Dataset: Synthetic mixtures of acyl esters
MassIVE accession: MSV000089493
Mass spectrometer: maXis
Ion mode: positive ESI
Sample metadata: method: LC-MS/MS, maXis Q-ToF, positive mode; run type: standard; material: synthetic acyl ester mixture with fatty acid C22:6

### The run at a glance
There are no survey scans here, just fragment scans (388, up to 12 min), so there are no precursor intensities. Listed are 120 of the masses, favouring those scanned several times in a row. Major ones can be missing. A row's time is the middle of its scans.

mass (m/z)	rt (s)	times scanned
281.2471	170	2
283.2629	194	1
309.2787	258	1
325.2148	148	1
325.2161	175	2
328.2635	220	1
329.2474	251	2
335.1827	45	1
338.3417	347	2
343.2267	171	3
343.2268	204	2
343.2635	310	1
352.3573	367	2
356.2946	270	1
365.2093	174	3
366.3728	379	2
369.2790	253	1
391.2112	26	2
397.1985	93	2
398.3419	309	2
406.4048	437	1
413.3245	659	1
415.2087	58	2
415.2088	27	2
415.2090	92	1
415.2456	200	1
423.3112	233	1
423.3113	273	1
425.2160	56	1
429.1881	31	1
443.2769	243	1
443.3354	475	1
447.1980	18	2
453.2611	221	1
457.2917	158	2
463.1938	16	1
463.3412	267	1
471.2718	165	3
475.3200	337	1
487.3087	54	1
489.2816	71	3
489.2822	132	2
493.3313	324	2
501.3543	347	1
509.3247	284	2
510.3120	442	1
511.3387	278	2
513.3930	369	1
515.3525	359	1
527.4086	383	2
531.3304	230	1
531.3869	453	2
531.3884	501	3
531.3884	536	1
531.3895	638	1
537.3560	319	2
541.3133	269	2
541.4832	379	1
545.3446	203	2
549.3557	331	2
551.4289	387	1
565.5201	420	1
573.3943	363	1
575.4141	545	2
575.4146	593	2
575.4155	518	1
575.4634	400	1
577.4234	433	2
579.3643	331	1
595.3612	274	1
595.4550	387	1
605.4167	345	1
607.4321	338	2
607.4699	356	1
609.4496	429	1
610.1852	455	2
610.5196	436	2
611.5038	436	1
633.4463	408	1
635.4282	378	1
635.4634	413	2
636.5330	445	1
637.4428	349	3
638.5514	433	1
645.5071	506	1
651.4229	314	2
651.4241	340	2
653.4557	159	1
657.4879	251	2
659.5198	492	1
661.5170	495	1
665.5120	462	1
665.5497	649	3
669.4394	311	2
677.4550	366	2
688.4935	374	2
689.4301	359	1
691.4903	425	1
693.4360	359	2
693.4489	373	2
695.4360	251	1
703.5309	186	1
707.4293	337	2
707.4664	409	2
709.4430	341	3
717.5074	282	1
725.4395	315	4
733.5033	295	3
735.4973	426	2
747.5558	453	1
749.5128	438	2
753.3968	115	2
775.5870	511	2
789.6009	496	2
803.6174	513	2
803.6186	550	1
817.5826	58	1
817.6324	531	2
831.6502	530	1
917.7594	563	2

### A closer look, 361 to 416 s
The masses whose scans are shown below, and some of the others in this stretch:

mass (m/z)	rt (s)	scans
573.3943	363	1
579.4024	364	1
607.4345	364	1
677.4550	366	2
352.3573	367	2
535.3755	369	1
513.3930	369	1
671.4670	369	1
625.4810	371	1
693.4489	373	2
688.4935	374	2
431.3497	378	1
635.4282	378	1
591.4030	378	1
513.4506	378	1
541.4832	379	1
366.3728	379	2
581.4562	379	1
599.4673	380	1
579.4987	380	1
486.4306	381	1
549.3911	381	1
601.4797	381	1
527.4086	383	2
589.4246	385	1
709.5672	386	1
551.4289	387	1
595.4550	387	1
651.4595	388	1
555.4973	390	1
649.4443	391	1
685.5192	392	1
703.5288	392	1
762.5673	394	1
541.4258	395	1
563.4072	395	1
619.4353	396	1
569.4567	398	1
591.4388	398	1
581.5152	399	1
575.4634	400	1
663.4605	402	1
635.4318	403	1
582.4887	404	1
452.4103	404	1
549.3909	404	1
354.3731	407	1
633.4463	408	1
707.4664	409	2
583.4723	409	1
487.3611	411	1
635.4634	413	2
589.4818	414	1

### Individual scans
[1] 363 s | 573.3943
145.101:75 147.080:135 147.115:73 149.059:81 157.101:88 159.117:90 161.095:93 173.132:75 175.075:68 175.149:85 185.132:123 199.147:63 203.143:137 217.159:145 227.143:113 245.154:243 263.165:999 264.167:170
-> Tentative composition C38H53O4+.

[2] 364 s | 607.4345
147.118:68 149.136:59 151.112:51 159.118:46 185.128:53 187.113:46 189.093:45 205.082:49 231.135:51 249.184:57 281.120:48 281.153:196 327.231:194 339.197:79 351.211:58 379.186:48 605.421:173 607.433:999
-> Tentative composition C37H60NaO5+. This ion alone may not settle the call.

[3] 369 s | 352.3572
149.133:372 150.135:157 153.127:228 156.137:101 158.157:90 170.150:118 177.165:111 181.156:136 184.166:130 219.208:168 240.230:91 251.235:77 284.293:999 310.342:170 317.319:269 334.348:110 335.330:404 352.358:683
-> Composition C23H46NO+; not identified further. This scan alone may not settle the call.
Peak assignments:
- 149.133: C11H17+
- 153.127: C10H17O+
- 156.137: C9H18NO+
- 251.235: C17H31O+
- 284.293: C18H38NO+ (C5H8 lost)
- 317.319: C23H41+ (H2O + NH3 lost)
- 335.330: C23H43O+ (NH3 lost)
- 352.358: C23H46NO+ precursor

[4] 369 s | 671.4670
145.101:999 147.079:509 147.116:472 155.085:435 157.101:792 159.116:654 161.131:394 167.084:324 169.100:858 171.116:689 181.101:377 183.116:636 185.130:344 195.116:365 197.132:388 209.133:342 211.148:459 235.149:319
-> Tentative composition C44H63O5+. This ion alone may not settle the call.
Peak assignments:
- 147.079: C10H11O+
- 147.116: C11H15+
- 155.085: C12H11+
- 159.116: C12H15+
- 161.131: C12H17+
- 167.084: C13H11+
- 169.100: C13H13+
- 171.116: C13H15+
- 181.101: C14H13+
- 183.116: C14H15+
- 195.116: C15H15+
- 197.132: C15H17+
- 211.148: C16H19+

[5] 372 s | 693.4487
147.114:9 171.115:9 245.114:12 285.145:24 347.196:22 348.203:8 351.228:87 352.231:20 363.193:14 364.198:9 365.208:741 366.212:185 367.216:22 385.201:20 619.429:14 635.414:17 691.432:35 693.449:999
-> Tentative composition C44H62NaO5+. This ion alone may not settle the call.
Peak assignments:
- 351.228: C22H32NaO2+
- 693.449: C44H62NaO5+ precursor

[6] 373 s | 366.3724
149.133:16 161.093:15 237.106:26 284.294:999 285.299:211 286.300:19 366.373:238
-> Tentatively N-cyclohexyloctadecanamide, CCCCCCCCCCCCCCCCCC(=O)NC1CCCCC1 or a related isomer (C24H47NO, [M+H]+).
Peak assignments:
- 284.294: C18H38NO+ (C6H10 lost)
- 366.373: C24H48NO+ precursor

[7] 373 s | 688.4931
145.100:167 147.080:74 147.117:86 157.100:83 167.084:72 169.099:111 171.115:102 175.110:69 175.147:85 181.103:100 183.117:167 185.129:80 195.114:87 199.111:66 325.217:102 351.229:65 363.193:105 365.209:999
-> Tentative composition C44H66NO5+.
Peak assignments:
- 147.080: C10H11O+
- 175.110: C12H15O+
- 175.147: C13H19+
- 183.117: C14H15+
- 199.111: C14H15O+
- 351.229: C24H31O2+
- 363.193: C24H27O3+
- 365.209: C24H29O3+

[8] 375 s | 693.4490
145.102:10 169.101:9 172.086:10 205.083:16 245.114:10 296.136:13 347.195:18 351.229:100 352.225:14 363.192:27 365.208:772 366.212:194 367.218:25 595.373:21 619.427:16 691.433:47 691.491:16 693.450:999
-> Tentative composition C44H62NaO5+. This ion alone may not settle the call.

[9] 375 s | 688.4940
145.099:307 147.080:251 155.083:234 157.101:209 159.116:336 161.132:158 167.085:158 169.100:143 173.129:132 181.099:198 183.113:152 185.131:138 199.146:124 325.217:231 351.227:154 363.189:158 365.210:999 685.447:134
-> Tentative composition C44H66NO5+.
Peak assignments:
- 147.080: C10H11O+
- 159.116: C12H15+
- 161.132: C12H17+
- 167.085: C13H11+
- 169.100: C13H13+
- 185.131: C14H17+
- 365.210: C24H29O3+

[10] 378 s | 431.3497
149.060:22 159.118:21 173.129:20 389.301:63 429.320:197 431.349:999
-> Tentative composition C26H48NaO3+. This ion alone may not settle the call.

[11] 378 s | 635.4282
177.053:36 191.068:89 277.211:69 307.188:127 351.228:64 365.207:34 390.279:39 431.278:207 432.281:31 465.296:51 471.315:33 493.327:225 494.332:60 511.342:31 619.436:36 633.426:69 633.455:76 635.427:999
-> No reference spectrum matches. No formula scored well.

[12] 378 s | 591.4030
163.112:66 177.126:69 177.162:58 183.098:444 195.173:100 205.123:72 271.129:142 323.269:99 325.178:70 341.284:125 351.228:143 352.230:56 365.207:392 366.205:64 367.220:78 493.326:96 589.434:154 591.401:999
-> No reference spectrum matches. No formula scored well. By mass alone: 163.112 C11H15O+.

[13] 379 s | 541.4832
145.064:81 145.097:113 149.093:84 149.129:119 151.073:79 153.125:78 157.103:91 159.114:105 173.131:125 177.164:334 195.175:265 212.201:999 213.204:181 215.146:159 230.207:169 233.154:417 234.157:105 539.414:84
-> Composition C33H65O5+; not identified further. This scan alone may not settle the call. Much of the strong signal is not assigned to this ion.

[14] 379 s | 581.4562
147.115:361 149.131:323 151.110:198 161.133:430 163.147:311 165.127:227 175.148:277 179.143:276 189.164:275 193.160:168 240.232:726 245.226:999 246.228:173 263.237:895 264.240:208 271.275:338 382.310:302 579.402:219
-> Tentative composition C38H61O4+.

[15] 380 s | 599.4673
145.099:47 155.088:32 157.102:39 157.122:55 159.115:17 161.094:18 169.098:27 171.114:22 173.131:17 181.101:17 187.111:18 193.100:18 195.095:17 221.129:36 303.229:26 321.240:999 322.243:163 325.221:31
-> Tentative composition C38H63O5+. This ion alone may not settle the call.
Peak assignments:
- 157.122: C9H17O2+
- 321.240: C20H33O3+

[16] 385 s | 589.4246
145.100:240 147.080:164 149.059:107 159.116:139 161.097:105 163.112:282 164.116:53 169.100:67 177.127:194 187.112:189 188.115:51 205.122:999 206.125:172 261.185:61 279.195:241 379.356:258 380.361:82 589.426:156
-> Tentative composition C39H57O4+.
Peak assignments:
- 147.080: C10H11O+
- 149.059: C9H9O2+
- 159.116: C12H15+
- 163.112: C11H15O+
- 169.100: C13H13+
- 177.127: C12H17O+
- 205.122: C13H17O2+
- 279.195: C17H27O3+
- 379.356: C25H47O2+

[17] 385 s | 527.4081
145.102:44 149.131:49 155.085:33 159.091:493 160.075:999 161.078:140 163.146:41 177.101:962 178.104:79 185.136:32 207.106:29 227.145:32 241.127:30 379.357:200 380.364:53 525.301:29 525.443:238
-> Tentative composition C34H55O4+. This scan alone may not settle the call. Much of the strong signal is not assigned to this ion.

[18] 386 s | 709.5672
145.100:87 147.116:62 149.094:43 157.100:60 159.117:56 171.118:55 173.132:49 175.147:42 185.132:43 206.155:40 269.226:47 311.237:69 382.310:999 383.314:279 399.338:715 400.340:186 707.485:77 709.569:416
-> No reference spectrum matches. No formula scored well. By mass alone: 147.116 C11H15+.

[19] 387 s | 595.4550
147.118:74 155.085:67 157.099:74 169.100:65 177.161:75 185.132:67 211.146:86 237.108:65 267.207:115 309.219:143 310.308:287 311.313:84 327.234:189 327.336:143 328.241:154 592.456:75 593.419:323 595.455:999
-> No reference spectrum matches. No formula scored well. By mass alone: 169.100 C13H13+, 155.085 C12H11+.

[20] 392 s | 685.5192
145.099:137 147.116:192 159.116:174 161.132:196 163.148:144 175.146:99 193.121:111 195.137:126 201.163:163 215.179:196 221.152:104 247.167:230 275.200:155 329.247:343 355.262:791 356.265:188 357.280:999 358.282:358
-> Tentative composition C46H69O4+.
Peak assignments:
- 147.116: C11H15+
- 159.116: C12H15+
- 161.132: C12H17+
- 163.148: C12H19+
- 193.121: C12H17O2+
- 195.137: C12H19O2+
- 201.163: C15H21+
- 215.179: C16H23+
- 221.152: C14H21O2+
- 275.200: C18H27O2+
- 329.247: C22H33O2+
- 355.262: C24H35O2+

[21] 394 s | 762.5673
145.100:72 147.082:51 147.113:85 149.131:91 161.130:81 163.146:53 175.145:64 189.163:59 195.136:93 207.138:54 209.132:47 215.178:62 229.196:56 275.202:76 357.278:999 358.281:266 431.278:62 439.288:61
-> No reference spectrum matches. No formula scored well. By mass alone: 149.131 C11H17+.

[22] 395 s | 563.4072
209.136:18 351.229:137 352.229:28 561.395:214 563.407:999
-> Composition C35H56NaO4+; not identified further. This ion alone may not settle the call.

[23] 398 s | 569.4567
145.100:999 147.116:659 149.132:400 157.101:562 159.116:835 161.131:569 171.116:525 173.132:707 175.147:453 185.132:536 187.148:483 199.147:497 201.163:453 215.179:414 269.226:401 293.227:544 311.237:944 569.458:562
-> C37H60O4, seen as [M+H]+: *OCCCCCCCCCCCCCCC(=O)O with * = one 22:6 acyl chain.
Peak assignments:
- 147.116: C11H15+
- 149.132: C11H17+
- 159.116: C12H15+
- 161.131: C12H17+
- 171.116: C13H15+
- 173.132: C13H17+
- 175.147: C13H19+
- 185.132: C14H17+
- 187.148: C14H19+
- 199.147: C15H19+
- 201.163: C15H21+
- 215.179: C16H23+
- 269.226: C20H29+
- 311.237: C22H31O+
- 569.458: C37H61O4+ precursor

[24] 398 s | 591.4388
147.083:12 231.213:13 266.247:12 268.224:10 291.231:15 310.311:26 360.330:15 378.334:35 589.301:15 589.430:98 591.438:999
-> Appears at about the same time as scan 23, and the two masses fit one molecule, C37H60O4, as [M+H]+ there and [M+Na]+ here. That would make the ion C37H60NaO4+.

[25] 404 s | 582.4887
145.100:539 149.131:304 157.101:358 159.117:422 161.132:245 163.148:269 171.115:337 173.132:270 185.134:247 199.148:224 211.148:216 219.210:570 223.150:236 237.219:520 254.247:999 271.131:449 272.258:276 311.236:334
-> Tentative composition C38H64NO3+.
Peak assignments:
- 149.131: C11H17+
- 159.117: C12H15+
- 161.132: C12H17+
- 163.148: C12H19+
- 173.132: C13H17+
- 199.148: C15H19+
- 211.148: C16H19+
- 219.210: C16H27+
- 254.247: C16H32NO+
- 271.131: C17H19O3+
- 272.258: C16H34NO2+
- 311.236: C22H31O+

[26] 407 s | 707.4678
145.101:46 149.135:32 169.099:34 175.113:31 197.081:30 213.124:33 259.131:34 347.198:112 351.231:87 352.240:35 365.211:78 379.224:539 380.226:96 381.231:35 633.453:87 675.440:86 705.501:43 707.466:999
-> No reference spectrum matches. No formula scored well. Losses from the precursor: CH4O to 675.440.

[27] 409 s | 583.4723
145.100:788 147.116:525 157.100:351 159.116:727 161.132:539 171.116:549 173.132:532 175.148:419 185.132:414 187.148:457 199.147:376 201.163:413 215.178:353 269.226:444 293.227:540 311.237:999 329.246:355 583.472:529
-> Level 3: related to *OCCCCCCCCCCCCCCC(=O)O with * = one 22:6 acyl chain, with +CH2 (+14.0157 Da). 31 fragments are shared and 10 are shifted. So [M+H]+ of C38H62O4. Reads as one more CH2 (methylated form or homolog).
Peak assignments:
- 147.116: C11H15+
- 159.116: C12H15+
- 161.132: C12H17+
- 171.116: C13H15+
- 173.132: C13H17+
- 175.148: C13H19+
- 185.132: C14H17+
- 187.148: C14H19+
- 199.147: C15H19+
- 201.163: C15H21+
- 215.178: C16H23+
- 269.226: C20H29+
- 311.237: C22H31O+
- 329.246: C22H33O2+
- 583.472: C38H63O4+ precursor

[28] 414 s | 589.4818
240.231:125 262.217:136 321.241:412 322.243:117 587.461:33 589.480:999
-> Tentative composition C35H66NaO5+. This scan alone may not settle the call.
Peak assignments:
- 321.241: C20H33O3+
- 589.480: C35H66NaO5+ precursor

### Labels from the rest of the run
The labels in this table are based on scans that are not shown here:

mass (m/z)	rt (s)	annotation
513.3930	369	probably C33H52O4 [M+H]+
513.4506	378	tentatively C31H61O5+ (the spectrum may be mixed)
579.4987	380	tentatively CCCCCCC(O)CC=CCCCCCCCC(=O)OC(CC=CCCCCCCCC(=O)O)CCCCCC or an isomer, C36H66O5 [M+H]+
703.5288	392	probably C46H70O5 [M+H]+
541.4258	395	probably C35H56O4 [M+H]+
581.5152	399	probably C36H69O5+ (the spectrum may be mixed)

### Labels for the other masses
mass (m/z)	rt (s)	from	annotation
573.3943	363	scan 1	tentatively C38H53O4+
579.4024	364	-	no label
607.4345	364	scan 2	tentatively C37H60NaO5+
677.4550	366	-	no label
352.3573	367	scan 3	probably C23H46NO+
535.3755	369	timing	probably [M+Na]+ of the molecule that gives 513.3930 (C33H52O4)
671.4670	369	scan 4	tentatively C44H63O5+
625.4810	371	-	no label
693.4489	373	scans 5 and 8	tentatively C44H62NaO5+
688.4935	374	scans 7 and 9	tentatively C44H66NO5+
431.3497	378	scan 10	tentatively C26H48NaO3+
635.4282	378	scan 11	no label
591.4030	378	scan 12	no label
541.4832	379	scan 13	probably C33H65O5+ (the spectrum may be mixed)
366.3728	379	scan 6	tentatively N-cyclohexyloctadecanamide or an isomer, C24H47NO [M+H]+, usually a lab contaminant
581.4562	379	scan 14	tentatively C38H61O4+
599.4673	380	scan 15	tentatively C38H63O5+
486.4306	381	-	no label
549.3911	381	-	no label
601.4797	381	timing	probably [M+Na]+ of the molecule that gives 579.4987 (C36H66O5)
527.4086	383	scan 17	tentatively C34H55O4+ (the spectrum may be mixed)
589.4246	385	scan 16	tentatively C39H57O4+
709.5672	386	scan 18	no label
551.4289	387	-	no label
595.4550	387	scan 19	no label
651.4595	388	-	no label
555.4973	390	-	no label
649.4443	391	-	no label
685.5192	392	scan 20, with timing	probably [M+H-H2O]+ of the molecule that gives 703.5288 (C46H70O5)
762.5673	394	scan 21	no label
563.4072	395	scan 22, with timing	probably [M+Na]+ of the molecule that gives 541.4258 (C35H56O4)
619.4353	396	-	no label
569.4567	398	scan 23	probably C37H60O4 [M+H]+
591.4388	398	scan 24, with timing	probably [M+Na]+ of the molecule that gives 569.4567 (C37H60O4)
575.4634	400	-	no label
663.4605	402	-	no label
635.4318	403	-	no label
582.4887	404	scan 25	tentatively C38H64NO3+
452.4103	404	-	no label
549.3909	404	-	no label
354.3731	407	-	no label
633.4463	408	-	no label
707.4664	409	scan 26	no label
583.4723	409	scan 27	probably C38H62O4 [M+H]+
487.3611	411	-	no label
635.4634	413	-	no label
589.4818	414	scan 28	tentatively C35H66NaO5+

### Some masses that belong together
- At 369 s, 2 masses probably come from one molecule, C33H52O4: 513.3930 [M+H]+ and 535.3755 [M+Na]+.
- At 380 s, 2 masses probably come from one molecule, tentatively CCCCCCC(O)CC=CCCCCCCCC(=O)OC(CC=CCCCCCCCC(=O)O)CCCCCC or an isomer (C36H66O5): 579.4987 [M+H]+ and 601.4797 [M+Na]+.
- At 392 s, 2 masses probably come from one molecule, C46H70O5: 703.5288 [M+H]+ and 685.5192 [M+H-H2O]+.
- At 395 s, 2 masses probably come from one molecule, C35H56O4: 541.4258 [M+H]+ and 563.4072 [M+Na]+.
- At 398 s, 2 masses probably come from one molecule, C37H60O4: 569.4567 [M+H]+ and 591.4388 [M+Na]+.